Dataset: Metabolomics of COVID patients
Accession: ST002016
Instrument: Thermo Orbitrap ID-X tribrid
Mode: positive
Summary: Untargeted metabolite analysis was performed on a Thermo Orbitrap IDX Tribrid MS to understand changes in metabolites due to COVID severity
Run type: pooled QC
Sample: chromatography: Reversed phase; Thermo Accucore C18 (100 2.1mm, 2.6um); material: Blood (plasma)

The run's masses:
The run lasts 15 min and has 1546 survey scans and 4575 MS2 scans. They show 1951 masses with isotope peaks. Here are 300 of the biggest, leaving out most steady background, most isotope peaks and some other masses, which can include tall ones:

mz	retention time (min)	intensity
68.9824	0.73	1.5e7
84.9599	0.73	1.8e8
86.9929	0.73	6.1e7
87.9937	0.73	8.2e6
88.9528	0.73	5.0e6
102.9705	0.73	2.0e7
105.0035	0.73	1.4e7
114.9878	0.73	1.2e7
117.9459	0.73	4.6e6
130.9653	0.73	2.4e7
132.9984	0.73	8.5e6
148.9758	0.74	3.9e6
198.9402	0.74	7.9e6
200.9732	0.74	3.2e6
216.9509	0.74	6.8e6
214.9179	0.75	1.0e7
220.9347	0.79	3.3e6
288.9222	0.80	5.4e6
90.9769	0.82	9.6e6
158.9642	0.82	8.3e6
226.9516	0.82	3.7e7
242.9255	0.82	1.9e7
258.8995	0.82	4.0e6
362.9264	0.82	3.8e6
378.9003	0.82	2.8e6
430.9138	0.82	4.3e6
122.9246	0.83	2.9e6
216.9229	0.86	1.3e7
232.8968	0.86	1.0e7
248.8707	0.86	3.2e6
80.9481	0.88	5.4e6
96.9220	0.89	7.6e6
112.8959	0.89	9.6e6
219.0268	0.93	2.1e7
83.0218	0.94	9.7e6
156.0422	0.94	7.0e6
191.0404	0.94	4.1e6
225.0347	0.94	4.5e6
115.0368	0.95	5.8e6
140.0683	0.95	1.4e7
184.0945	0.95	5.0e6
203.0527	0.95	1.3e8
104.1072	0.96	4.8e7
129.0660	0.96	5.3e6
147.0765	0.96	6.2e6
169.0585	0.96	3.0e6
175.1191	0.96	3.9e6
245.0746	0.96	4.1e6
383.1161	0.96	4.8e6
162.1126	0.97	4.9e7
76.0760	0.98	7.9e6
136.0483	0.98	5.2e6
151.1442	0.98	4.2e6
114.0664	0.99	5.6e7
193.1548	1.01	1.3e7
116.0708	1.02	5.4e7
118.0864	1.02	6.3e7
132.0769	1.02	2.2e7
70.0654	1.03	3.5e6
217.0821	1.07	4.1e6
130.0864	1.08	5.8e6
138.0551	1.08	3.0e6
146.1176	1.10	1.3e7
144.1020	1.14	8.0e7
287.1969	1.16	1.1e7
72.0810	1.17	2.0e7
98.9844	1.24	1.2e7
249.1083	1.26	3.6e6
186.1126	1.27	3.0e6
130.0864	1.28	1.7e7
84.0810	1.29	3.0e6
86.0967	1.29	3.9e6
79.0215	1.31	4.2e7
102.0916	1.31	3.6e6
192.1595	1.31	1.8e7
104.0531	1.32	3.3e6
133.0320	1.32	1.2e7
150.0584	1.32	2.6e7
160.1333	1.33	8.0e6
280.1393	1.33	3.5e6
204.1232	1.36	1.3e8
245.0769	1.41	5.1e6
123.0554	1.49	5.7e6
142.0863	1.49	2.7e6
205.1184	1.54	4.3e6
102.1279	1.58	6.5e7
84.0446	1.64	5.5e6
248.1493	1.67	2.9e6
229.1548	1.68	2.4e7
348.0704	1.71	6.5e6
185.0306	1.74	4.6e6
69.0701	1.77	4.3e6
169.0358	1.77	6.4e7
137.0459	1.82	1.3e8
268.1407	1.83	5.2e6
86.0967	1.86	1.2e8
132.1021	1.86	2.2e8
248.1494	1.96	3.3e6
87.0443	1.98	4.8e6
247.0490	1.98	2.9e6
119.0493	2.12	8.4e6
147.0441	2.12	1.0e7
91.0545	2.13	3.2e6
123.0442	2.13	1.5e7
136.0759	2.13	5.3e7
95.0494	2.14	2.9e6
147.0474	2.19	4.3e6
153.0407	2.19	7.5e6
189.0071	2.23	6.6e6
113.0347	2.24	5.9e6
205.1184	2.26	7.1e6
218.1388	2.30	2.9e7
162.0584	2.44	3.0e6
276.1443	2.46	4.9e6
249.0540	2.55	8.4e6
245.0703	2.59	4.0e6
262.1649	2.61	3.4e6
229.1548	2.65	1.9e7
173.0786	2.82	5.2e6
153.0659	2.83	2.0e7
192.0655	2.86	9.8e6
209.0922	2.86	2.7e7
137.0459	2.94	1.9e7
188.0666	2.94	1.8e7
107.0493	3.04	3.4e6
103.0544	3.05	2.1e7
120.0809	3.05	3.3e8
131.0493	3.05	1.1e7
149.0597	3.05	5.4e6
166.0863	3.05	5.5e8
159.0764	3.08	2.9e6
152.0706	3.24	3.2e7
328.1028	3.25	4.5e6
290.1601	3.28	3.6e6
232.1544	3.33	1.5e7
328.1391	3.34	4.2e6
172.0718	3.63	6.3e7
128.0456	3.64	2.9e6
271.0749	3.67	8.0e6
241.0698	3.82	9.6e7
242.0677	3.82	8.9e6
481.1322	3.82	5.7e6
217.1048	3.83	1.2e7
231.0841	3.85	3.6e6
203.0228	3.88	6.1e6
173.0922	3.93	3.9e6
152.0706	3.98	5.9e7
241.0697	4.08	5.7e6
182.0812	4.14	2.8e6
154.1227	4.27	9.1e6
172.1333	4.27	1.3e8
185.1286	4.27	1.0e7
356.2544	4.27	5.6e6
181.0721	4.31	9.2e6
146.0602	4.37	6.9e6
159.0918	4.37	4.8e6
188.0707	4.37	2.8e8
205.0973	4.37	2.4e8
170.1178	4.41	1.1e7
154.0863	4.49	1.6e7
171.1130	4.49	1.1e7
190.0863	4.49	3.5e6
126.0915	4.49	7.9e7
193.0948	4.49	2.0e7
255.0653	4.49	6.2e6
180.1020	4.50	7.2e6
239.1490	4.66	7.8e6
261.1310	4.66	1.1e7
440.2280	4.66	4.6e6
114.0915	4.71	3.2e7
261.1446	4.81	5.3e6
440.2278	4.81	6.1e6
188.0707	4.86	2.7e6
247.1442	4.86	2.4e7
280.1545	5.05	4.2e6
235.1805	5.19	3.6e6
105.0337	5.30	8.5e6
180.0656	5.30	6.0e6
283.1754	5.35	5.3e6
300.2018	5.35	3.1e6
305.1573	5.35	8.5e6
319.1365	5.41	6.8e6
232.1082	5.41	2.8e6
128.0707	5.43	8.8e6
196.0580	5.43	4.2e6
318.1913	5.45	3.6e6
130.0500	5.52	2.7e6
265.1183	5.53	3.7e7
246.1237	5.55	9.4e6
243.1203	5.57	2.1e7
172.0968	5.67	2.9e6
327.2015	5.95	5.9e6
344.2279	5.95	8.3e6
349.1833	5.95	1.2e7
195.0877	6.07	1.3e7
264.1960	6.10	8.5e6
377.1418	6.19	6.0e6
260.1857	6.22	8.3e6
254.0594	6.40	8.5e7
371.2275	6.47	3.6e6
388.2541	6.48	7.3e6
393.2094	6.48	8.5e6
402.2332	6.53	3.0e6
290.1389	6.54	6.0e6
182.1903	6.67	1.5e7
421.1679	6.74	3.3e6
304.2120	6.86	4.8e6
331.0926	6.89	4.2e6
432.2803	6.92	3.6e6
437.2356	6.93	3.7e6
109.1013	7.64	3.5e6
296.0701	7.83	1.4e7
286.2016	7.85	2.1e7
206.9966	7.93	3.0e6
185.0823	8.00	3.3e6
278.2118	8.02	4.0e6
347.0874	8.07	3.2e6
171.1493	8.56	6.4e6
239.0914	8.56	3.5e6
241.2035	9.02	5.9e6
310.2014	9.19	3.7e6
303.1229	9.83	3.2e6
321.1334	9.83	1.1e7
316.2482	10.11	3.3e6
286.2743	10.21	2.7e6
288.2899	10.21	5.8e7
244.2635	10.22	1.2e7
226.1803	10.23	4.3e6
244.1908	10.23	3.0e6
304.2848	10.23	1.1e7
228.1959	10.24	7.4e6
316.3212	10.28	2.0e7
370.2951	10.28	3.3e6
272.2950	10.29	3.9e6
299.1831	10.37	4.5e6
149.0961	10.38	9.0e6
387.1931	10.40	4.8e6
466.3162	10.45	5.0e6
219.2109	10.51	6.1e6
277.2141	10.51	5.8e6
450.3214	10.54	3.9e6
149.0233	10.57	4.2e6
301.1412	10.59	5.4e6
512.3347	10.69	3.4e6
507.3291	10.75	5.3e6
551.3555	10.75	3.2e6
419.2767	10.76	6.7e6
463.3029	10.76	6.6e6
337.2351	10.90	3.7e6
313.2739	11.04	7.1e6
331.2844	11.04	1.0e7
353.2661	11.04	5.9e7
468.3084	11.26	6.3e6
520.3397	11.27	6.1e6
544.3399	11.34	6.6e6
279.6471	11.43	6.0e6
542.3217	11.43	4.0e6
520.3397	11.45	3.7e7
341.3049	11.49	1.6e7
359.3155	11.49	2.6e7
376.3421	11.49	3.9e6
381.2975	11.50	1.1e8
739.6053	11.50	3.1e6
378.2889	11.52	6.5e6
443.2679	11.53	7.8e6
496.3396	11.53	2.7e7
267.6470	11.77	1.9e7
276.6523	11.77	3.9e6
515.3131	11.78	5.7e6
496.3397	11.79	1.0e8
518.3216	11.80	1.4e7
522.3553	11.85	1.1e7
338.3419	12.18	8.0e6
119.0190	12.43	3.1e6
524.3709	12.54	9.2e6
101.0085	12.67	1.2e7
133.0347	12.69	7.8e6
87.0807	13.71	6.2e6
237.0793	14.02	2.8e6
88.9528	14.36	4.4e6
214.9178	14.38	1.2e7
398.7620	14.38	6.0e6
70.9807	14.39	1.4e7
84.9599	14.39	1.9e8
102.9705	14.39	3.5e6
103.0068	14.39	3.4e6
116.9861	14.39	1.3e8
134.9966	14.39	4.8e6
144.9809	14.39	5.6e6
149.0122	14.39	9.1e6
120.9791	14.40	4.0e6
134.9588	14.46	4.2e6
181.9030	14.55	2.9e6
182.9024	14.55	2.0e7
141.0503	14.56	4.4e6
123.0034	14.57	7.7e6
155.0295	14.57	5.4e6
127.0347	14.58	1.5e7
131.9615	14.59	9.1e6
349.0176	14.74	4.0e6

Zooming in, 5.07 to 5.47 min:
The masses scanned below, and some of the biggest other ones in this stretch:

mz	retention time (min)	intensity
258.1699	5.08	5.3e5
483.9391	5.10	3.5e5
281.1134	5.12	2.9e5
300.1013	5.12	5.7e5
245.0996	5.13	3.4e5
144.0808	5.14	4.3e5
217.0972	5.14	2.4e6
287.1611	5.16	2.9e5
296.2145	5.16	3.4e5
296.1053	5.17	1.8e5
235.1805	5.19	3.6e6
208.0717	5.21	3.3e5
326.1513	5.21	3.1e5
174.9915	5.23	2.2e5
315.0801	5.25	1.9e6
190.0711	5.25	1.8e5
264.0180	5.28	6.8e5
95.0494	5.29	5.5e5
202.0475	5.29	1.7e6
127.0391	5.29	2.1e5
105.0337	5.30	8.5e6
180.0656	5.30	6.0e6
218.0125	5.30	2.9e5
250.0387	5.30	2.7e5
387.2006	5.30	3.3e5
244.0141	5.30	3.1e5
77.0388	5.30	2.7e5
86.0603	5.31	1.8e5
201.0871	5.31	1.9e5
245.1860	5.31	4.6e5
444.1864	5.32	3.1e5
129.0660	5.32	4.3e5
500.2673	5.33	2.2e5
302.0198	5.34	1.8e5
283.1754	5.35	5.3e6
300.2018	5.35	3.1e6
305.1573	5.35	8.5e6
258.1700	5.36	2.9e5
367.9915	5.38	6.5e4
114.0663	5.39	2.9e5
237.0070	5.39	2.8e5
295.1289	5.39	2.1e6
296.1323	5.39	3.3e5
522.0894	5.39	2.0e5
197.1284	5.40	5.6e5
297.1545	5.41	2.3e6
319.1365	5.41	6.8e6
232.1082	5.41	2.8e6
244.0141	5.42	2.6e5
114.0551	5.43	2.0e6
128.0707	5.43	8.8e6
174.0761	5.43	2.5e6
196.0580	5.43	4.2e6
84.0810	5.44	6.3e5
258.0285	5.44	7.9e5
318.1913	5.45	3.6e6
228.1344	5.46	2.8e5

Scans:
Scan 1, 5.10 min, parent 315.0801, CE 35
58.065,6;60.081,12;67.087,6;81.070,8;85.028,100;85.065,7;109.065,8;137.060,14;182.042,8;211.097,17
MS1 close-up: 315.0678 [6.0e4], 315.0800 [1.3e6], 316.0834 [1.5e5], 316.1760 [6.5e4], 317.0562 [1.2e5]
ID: [M+Na]+ of C10H16N2O8, probably EDTA, O=C(O)CN(CCN(CC(=O)O)CC(=O)O)CC(=O)O. Confidence 0.75. Class: Carboxylic acids and derivatives. This scan alone may not settle the call.
Chance of each structure for C10H16N2O8 [M+Na]+:
EDTA, O=C(O)CN(CCN(CC(=O)O)CC(=O)O)CC(=O)O: 0.75
O=CC(O)N(CCN(CC(=O)O)CC(=O)O)CC(=O)O: 0.08
other: 0.17
Peaks:
182.042 = C6H9NNaO4+
137.060 = C8H9O2+
109.065 = C7H9O+
85.065 = C5H9O+
85.028 = C4H5O2+
81.070 = C6H9+
60.081 = C3H10N+
58.065 = C3H8N+

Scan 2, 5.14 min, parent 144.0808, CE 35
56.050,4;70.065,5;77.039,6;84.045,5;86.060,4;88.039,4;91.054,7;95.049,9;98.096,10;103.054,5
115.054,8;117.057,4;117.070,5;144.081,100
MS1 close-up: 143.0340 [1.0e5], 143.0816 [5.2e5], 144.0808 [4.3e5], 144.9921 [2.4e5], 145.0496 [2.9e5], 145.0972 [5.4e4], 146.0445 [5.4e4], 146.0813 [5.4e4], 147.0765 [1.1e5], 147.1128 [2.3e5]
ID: Tentative composition C10H10N+.

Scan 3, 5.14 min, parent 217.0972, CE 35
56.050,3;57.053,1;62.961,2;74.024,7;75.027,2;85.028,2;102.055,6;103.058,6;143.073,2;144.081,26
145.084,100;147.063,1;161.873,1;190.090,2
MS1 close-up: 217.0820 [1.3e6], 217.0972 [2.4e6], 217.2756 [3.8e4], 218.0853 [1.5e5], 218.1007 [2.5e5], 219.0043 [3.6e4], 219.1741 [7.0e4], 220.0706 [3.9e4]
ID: Tentative composition C12H13N2O2+. Much of the strong signal is not assigned to this ion.

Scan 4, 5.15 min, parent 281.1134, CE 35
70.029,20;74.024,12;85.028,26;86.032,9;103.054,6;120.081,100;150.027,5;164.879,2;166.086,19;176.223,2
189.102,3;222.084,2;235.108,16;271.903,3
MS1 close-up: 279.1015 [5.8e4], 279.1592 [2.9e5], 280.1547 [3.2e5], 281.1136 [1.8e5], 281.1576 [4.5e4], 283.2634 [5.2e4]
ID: Tentatively beta-aspartyl-phenylalanine, NC(CC(=O)NC(Cc1ccccc1)C(=O)O)C(=O)O (C13H16N2O5, [M+H]+). Confidence 0.59.
Chance of each structure for C13H16N2O5 [M+H]+:
beta-aspartyl-phenylalanine, NC(CC(=O)NC(Cc1ccccc1)C(=O)O)C(=O)O: 0.59
Asp-Phe, NC(CC(=O)O)C(=O)NC(Cc1ccccc1)C(=O)O: 0.05
other: 0.36
Peaks:
235.108 = C12H15N2O3+ (loss of CH2O2)
166.086 = C9H12NO2+
120.081 = C8H10N+
103.054 = C8H7+
85.028 = C4H5O2+
74.024 = C2H4NO2+
70.029 = C3H4NO+

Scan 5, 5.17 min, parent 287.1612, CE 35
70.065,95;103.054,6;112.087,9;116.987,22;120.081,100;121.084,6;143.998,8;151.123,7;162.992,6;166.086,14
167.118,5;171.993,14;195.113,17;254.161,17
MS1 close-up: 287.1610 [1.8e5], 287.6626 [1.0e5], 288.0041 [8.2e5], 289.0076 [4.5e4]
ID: Fragments with one fitting formula: 167.118 C9H15N2O+, 151.123 C9H15N2+, 120.081 C8H10N+, 112.087 C5H10N3+, 103.054 C8H7+, 70.065 C4H8N+.

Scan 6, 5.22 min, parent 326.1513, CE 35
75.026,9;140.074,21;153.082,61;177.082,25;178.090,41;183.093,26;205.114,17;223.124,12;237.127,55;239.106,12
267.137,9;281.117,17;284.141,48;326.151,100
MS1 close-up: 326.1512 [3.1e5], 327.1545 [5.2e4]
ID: Tentative composition C15H21FN3O4+. Confidence 0.64.
Chance of each structure for C15H20FN3O4 [M+H]+:
CC(=O)NCC1CN(c2ccc(N(C)CCO)c(F)c2)C(=O)O1 (in silico): 0.11
CC(=O)NCC1CN(c2ccc(NCCCO)c(F)c2)C(=O)O1 (in silico): 0.05
other: 0.84
Peaks:
326.151 = C15H21FN3O4+ precursor
284.141 = C13H19FN3O3+ (loss of C2H2O)
281.117 = C13H16FN3O3+•
267.137 = C13H18FN3O2+•
223.124 = C12H16FN2O+
205.114 = C12H14FN2+
178.090 = C10H11FN2+•
177.082 = C10H10FN2+
153.082 = C8H10FN2+
140.074 = C7H9FN2+•

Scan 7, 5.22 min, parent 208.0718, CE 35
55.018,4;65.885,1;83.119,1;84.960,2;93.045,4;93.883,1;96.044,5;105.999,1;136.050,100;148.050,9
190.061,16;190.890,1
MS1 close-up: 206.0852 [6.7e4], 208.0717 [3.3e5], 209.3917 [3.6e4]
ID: Likely formula C9H9N3O3 ([M+H]+, ion C9H10N3O3+). Confidence 0.95.
Chance of each structure for C9H9N3O3 [M+H]+:
triazolopropionic acid, O=C(O)CCn1nc2ccccn2c1=O: 0.45
other: 0.55
Peaks:
190.061 = C9H8N3O2+ (loss of H2O)
148.050 = C7H6N3O+ (loss of C2H4O2)
136.050 = C6H6N3O+ (loss of C3H4O2)
96.044 = C5H6NO+
93.045 = C5H5N2+
55.018 = C3H3O+

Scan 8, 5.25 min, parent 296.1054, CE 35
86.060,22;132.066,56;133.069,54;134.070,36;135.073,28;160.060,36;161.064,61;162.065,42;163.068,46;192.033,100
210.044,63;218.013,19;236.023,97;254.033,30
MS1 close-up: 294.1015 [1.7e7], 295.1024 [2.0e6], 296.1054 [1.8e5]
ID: Fragments with one fitting formula: 132.066 C5H10NO3+, 86.060 C4H8NO+.

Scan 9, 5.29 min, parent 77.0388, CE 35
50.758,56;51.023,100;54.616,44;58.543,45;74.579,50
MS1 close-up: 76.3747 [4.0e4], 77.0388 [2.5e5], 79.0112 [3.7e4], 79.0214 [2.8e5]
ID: Composition C6H5+; not identified further. This ion alone may not settle the call. Much of the strong signal is not assigned to this ion.

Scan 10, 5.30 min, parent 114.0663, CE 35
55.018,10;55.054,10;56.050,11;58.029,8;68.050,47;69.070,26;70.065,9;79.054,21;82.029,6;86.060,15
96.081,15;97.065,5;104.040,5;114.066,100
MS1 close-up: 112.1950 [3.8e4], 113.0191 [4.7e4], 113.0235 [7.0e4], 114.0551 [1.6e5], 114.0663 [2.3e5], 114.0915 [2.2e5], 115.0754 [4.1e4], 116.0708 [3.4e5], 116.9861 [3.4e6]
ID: Likely formula C4H7N3O ([M+H]+, ion C4H8N3O+). The spectrum may be mixed.

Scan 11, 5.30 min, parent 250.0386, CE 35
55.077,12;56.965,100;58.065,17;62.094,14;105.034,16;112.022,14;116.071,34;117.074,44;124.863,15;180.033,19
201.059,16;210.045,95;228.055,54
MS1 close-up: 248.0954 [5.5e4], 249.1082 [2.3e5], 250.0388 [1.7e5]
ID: Fragments with one fitting formula: 116.071 C5H10NO2+, 58.065 C3H8N+.

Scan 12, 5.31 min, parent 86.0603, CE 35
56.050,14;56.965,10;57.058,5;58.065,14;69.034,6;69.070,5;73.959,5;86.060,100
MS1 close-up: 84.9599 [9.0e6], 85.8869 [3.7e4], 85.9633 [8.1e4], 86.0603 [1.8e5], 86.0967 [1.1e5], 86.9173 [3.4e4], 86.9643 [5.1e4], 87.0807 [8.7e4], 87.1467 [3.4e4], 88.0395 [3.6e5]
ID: Likely formula C4H7NO ([M+H]+, ion C4H8NO+). Confidence 0.93.
Peaks:
86.060 = C4H8NO+ precursor
69.034 = C4H5O+ (loss of NH3)
58.065 = C3H8N+ (loss of CO)
56.050 = C3H6N+ (loss of CH2O)

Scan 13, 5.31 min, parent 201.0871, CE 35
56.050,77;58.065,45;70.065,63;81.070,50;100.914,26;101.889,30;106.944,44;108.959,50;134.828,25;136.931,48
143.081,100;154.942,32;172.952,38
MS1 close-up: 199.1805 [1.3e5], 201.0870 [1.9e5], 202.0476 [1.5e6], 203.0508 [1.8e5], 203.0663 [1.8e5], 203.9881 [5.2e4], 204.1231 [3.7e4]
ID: Tentative composition C8H13N2O4+. May be an in-source fragment. Confidence 0.62.
Peaks:
143.081 = C6H11N2O2+ (loss of C2H2O2)
81.070 = C6H9+
70.065 = C4H8N+
58.065 = C3H8N+
56.050 = C3H6N+

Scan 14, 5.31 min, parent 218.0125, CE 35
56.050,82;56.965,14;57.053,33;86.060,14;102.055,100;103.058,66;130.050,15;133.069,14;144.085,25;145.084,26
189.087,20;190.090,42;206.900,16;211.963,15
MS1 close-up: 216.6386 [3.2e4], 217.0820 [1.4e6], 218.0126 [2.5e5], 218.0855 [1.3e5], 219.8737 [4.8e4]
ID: Fragments with one fitting formula: 130.050 C5H8NO3+, 56.050 C3H6N+.

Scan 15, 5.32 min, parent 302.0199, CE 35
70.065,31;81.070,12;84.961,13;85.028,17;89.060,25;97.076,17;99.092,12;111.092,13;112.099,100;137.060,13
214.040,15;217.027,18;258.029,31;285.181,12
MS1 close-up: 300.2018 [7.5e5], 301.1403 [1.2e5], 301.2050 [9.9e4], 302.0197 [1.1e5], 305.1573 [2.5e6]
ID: Precursor loses CO2 to 258.029. Fragments with one fitting formula: 99.092 C5H11N2+, 97.076 C5H9N2+, 89.060 C4H9O2+, 85.028 C4H5O2+, 81.070 C6H9+, 70.065 C4H8N+.

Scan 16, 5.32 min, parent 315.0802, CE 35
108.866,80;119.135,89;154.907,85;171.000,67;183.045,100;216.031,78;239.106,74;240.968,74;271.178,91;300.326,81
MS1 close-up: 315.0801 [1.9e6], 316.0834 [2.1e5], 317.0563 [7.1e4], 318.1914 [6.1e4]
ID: Composition C10H16N2NaO8+; not identified further. This scan alone may not settle the call. Much of the strong signal is not assigned to this ion.

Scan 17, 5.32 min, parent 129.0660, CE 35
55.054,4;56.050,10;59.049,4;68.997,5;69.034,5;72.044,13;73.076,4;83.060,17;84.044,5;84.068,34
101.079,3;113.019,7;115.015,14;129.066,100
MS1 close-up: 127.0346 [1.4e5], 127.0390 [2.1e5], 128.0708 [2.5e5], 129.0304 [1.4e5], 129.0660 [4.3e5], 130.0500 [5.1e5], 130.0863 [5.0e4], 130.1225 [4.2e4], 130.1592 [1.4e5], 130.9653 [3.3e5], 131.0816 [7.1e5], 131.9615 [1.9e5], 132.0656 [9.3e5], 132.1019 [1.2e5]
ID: Composition C5H9N2O2+; not identified further. Confidence 0.98.
Peaks:
129.066 = C5H9N2O2+ precursor
84.044 = C4H6NO+ (loss of CH3NO)
83.060 = C4H7N2+ (loss of CH2O2)
73.076 = C3H9N2+ (loss of C2O2)
72.044 = C3H6NO+ (loss of C2H3NO)
69.034 = C4H5O+ (loss of CH4N2O)
68.997 = C3HO2+ (loss of C2H8N2)
59.049 = C3H7O+ (loss of C2H2N2O)
56.050 = C3H6N+ (loss of C2H3NO2)
55.054 = C4H7+ (loss of CH2N2O2)

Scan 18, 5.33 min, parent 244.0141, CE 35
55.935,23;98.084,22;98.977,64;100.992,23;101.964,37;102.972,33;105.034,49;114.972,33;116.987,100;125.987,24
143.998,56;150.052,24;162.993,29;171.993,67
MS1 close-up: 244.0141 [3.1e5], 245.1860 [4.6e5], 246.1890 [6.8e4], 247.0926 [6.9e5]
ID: Probably not a sample metabolite as such: iron adduct ion, FeC7H12N2O4+. Confidence 0.89.

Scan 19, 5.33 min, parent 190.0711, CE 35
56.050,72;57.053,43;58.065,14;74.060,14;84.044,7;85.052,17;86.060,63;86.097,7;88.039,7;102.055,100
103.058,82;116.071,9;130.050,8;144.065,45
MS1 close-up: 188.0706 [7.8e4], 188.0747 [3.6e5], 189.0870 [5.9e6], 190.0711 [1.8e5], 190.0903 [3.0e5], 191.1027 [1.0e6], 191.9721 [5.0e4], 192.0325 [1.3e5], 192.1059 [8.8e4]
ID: Composition C7H12NO5+; not identified further. Confidence 0.99.
Peaks:
144.065 = C6H10NO3+ (loss of CH2O2)
130.050 = C5H8NO3+ (loss of C2H4O2)
116.071 = C5H10NO2+ (loss of C2H2O3)
102.055 = C4H8NO2+ (loss of C3H4O3)
88.039 = C3H6NO2+
86.060 = C4H8NO+
84.044 = C4H6NO+
74.060 = C3H8NO+
58.065 = C3H8N+
56.050 = C3H6N+

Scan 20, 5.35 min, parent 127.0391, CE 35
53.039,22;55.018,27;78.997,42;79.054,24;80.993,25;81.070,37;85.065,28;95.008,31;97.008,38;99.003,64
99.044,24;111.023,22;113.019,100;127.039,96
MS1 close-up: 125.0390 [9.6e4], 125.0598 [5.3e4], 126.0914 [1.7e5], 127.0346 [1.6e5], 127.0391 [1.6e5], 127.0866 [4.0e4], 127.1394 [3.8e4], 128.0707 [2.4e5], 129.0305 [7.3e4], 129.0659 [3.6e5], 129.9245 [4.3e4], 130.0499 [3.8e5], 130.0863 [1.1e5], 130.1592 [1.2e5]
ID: Tentative composition C6H7O3+. Much of the strong signal is not assigned to this ion. The spectrum may be mixed.

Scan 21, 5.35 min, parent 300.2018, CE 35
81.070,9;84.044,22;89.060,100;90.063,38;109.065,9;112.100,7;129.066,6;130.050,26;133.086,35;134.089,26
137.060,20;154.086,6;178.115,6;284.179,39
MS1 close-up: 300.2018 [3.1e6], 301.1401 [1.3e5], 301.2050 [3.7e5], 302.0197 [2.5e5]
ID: Composition C12H30NO7+; not identified further. Confidence 1.00. Class: Organooxygen compounds.
Peaks:
154.086 = C8H12NO2+
137.060 = C8H9O2+
133.086 = C6H13O3+
109.065 = C7H9O+
89.060 = C4H9O2+
81.070 = C6H9+

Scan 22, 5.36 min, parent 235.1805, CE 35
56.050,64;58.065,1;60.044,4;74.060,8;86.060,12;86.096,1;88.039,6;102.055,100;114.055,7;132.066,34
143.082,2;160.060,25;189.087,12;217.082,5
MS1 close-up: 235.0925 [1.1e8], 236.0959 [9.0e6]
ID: Tentative composition C14H23N2O+. The call may need more than this one scan. Much of the strong signal is not assigned to this ion. The spectrum may be mixed.

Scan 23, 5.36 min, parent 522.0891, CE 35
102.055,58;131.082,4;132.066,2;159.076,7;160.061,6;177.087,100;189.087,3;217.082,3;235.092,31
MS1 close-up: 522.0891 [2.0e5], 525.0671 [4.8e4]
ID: Tentative formulas, best first: C14H26N3O14P2+ 0.35. Fragments with one fitting formula: 160.061 C6H10NO4+, 159.076 C6H11N2O3+, 102.055 C4H8NO2+.

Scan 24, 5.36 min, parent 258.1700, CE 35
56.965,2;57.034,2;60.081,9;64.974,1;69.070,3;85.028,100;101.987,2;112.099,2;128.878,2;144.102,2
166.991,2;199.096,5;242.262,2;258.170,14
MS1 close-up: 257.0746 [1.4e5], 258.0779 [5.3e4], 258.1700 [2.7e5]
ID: Fragments are those of a acylcarnitine. Mass fits CAR 6:1, C13H23NO4, as [M+H]+. The chain is known only by its carbons and double bonds.
Peaks:
258.170 = C13H24NO4+ precursor
199.096 = C10H15O4+ (loss of C3H9N)
85.028 = C4H5O2+
60.081 = C3H10N+

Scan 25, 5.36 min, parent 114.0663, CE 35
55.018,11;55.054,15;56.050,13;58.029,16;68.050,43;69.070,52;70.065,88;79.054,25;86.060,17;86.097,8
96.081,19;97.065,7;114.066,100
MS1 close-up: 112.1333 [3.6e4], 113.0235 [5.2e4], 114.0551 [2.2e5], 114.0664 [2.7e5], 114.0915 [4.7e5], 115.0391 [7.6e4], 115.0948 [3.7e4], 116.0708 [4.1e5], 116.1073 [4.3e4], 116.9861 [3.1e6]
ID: Likely formula C4H7N3O ([M+H]+, ion C4H8N3O+). The spectrum may be mixed.

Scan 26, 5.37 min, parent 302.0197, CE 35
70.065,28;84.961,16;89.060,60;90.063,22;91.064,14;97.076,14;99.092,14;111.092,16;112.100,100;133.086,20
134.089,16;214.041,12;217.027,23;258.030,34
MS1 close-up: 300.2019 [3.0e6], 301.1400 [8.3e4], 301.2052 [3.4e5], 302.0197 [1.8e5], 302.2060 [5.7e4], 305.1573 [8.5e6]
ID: Precursor loses CO2 to 258.030. Fragments with one fitting formula: 99.092 C5H11N2+, 97.076 C5H9N2+, 89.060 C4H9O2+, 70.065 C4H8N+.

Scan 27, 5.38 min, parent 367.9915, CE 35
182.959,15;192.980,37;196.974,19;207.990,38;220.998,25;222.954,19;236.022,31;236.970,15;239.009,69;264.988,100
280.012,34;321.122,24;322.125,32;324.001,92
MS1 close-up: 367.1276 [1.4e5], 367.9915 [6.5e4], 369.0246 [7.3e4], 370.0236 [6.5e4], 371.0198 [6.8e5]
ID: Probably not a sample metabolite as such: iron adduct ion, FeC9H14NO11+. Confidence 0.84.

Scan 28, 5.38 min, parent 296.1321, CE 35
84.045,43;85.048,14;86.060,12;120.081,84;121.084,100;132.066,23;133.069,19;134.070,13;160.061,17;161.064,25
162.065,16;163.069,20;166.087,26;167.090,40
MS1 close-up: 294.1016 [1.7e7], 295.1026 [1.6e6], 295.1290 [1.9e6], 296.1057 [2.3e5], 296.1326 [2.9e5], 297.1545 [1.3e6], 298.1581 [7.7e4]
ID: Precursor loses C5H7NO3 to 167.090. Fragments with one fitting formula: 166.087 C9H12NO2+, 132.066 C5H10NO3+, 120.081 C8H10N+, 86.060 C4H8NO+, 84.045 C4H6NO+.

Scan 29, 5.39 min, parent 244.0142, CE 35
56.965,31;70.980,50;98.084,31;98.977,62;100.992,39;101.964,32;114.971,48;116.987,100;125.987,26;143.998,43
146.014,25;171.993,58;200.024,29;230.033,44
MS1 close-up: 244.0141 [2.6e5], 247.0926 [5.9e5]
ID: Probably not a sample metabolite as such: iron adduct ion, FeC7H12N2O4+. Confidence 0.89.

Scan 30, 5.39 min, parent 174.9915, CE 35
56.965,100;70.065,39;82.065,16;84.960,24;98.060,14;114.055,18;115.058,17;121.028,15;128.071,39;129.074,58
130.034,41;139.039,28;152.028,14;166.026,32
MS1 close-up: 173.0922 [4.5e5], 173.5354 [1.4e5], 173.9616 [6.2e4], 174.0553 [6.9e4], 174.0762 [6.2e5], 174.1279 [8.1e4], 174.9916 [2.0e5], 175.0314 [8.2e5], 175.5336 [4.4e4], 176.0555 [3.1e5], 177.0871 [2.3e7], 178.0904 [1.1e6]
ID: Not annotated. The spectrum may be mixed.

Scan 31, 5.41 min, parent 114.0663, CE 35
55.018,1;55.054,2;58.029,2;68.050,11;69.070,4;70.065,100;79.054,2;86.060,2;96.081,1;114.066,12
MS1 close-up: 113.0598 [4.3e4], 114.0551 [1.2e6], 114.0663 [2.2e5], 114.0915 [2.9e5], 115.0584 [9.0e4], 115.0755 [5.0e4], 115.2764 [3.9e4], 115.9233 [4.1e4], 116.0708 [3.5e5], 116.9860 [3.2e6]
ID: Composition C4H8N3O+; not identified further. The spectrum may be mixed.

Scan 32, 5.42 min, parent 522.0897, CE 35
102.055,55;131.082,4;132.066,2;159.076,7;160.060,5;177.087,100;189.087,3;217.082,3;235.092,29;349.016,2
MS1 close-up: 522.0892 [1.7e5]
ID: Tentative formulas, best first: C14H26N3O14P2+ 0.17. Fragments with one fitting formula: 159.076 C6H11N2O3+, 102.055 C4H8NO2+.

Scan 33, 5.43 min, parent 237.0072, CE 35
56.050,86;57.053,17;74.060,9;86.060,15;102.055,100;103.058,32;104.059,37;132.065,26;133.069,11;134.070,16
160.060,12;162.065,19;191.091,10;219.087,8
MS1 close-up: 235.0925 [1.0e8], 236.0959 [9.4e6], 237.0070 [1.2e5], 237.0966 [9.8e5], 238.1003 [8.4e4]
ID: Not annotated. The spectrum may be mixed.

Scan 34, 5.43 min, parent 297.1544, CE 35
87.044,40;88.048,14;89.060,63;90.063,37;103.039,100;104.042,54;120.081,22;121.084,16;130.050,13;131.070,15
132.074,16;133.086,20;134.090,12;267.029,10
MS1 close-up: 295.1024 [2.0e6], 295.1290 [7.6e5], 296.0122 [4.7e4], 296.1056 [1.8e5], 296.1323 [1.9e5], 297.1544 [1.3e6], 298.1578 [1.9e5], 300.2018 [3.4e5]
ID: Fragments with one fitting formula: 133.086 C6H13O3+, 131.070 C6H11O3+, 130.050 C5H8NO3+, 120.081 C8H10N+, 103.039 C4H7O3+, 89.060 C4H9O2+, 87.044 C4H7O2+.

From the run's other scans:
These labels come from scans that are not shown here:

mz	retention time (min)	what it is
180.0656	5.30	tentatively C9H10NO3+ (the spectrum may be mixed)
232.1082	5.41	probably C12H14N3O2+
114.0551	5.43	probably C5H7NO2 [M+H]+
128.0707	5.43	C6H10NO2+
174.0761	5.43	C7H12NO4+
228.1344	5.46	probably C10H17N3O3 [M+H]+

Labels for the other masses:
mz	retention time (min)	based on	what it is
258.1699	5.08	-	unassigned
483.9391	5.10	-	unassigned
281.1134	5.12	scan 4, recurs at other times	tentatively beta-aspartyl-phenylalanine, C13H16N2O5 [M+H]+ (perhaps background, or a peak's tail)
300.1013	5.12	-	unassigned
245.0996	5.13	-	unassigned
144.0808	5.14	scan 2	tentatively C10H10N+
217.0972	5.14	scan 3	tentatively C12H13N2O2+ (the spectrum may be mixed)
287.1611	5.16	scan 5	unassigned
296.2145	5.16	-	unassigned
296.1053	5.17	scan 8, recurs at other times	unassigned (perhaps background, or a peak's tail)
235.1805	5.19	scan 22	tentatively C14H23N2O+ (the spectrum may be mixed)
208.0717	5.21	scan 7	probably C9H9N3O3 [M+H]+
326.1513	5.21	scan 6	tentatively C15H21FN3O4+
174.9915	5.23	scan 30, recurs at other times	unassigned (perhaps background, or a peak's tail)
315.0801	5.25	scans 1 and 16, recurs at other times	likely EDTA, C10H16N2O8 [M+Na]+, usually a lab contaminant (perhaps background, or a peak's tail)
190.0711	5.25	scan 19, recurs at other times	C7H12NO5+ (perhaps background, or a peak's tail)
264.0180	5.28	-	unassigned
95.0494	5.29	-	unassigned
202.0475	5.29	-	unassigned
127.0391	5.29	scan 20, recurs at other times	tentatively C6H7O3+ (the spectrum may be mixed) (perhaps background, or a peak's tail)
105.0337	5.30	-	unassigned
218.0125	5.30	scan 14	unassigned
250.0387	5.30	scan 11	unassigned
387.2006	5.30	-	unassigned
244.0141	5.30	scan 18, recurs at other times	probably an iron adduct ion (perhaps background, or a peak's tail)
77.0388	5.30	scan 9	probably C6H5+ (the spectrum may be mixed)
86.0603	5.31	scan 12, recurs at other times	probably C4H7NO [M+H]+ (perhaps background, or a peak's tail)
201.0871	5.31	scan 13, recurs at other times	tentatively C8H13N2O4+ (perhaps background, or a peak's tail)
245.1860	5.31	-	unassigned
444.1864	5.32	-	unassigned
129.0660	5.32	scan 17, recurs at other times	C5H9N2O2+ (perhaps background, or a peak's tail)
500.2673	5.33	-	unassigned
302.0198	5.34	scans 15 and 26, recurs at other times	unassigned (perhaps background, or a peak's tail)
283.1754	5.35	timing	probably [M+H]+ of the molecule that gives 300.2018 (C12H26O7)
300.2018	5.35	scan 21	C12H30NO7+, which with 283.1754 and 305.1573 fits [M+NH4]+ of C12H26O7
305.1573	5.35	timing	probably [M+Na]+ of the molecule that gives 300.2018 (C12H26O7)
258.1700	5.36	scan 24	CAR 6:1, C13H23NO4 [M+H]+
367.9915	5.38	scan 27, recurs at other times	probably an iron adduct ion (perhaps background, or a peak's tail)
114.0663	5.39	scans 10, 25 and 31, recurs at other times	probably C4H7N3O [M+H]+ (the spectrum may be mixed) (perhaps background, or a peak's tail)
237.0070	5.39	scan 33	unassigned
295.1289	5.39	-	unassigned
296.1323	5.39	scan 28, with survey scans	probably an isotope peak of 295.1289
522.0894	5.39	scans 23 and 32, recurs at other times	unassigned (perhaps background, or a peak's tail)
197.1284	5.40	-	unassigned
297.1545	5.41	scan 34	unassigned
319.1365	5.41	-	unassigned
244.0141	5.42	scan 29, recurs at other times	probably an iron adduct ion (perhaps background, or a peak's tail)
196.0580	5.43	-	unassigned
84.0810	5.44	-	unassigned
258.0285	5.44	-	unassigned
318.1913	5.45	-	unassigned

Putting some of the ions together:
- At 5.35 min, 3 masses probably come from one molecule, C12H26O7: 300.2018 [M+NH4]+, 283.1754 [M+H]+ and 305.1573 [M+Na]+.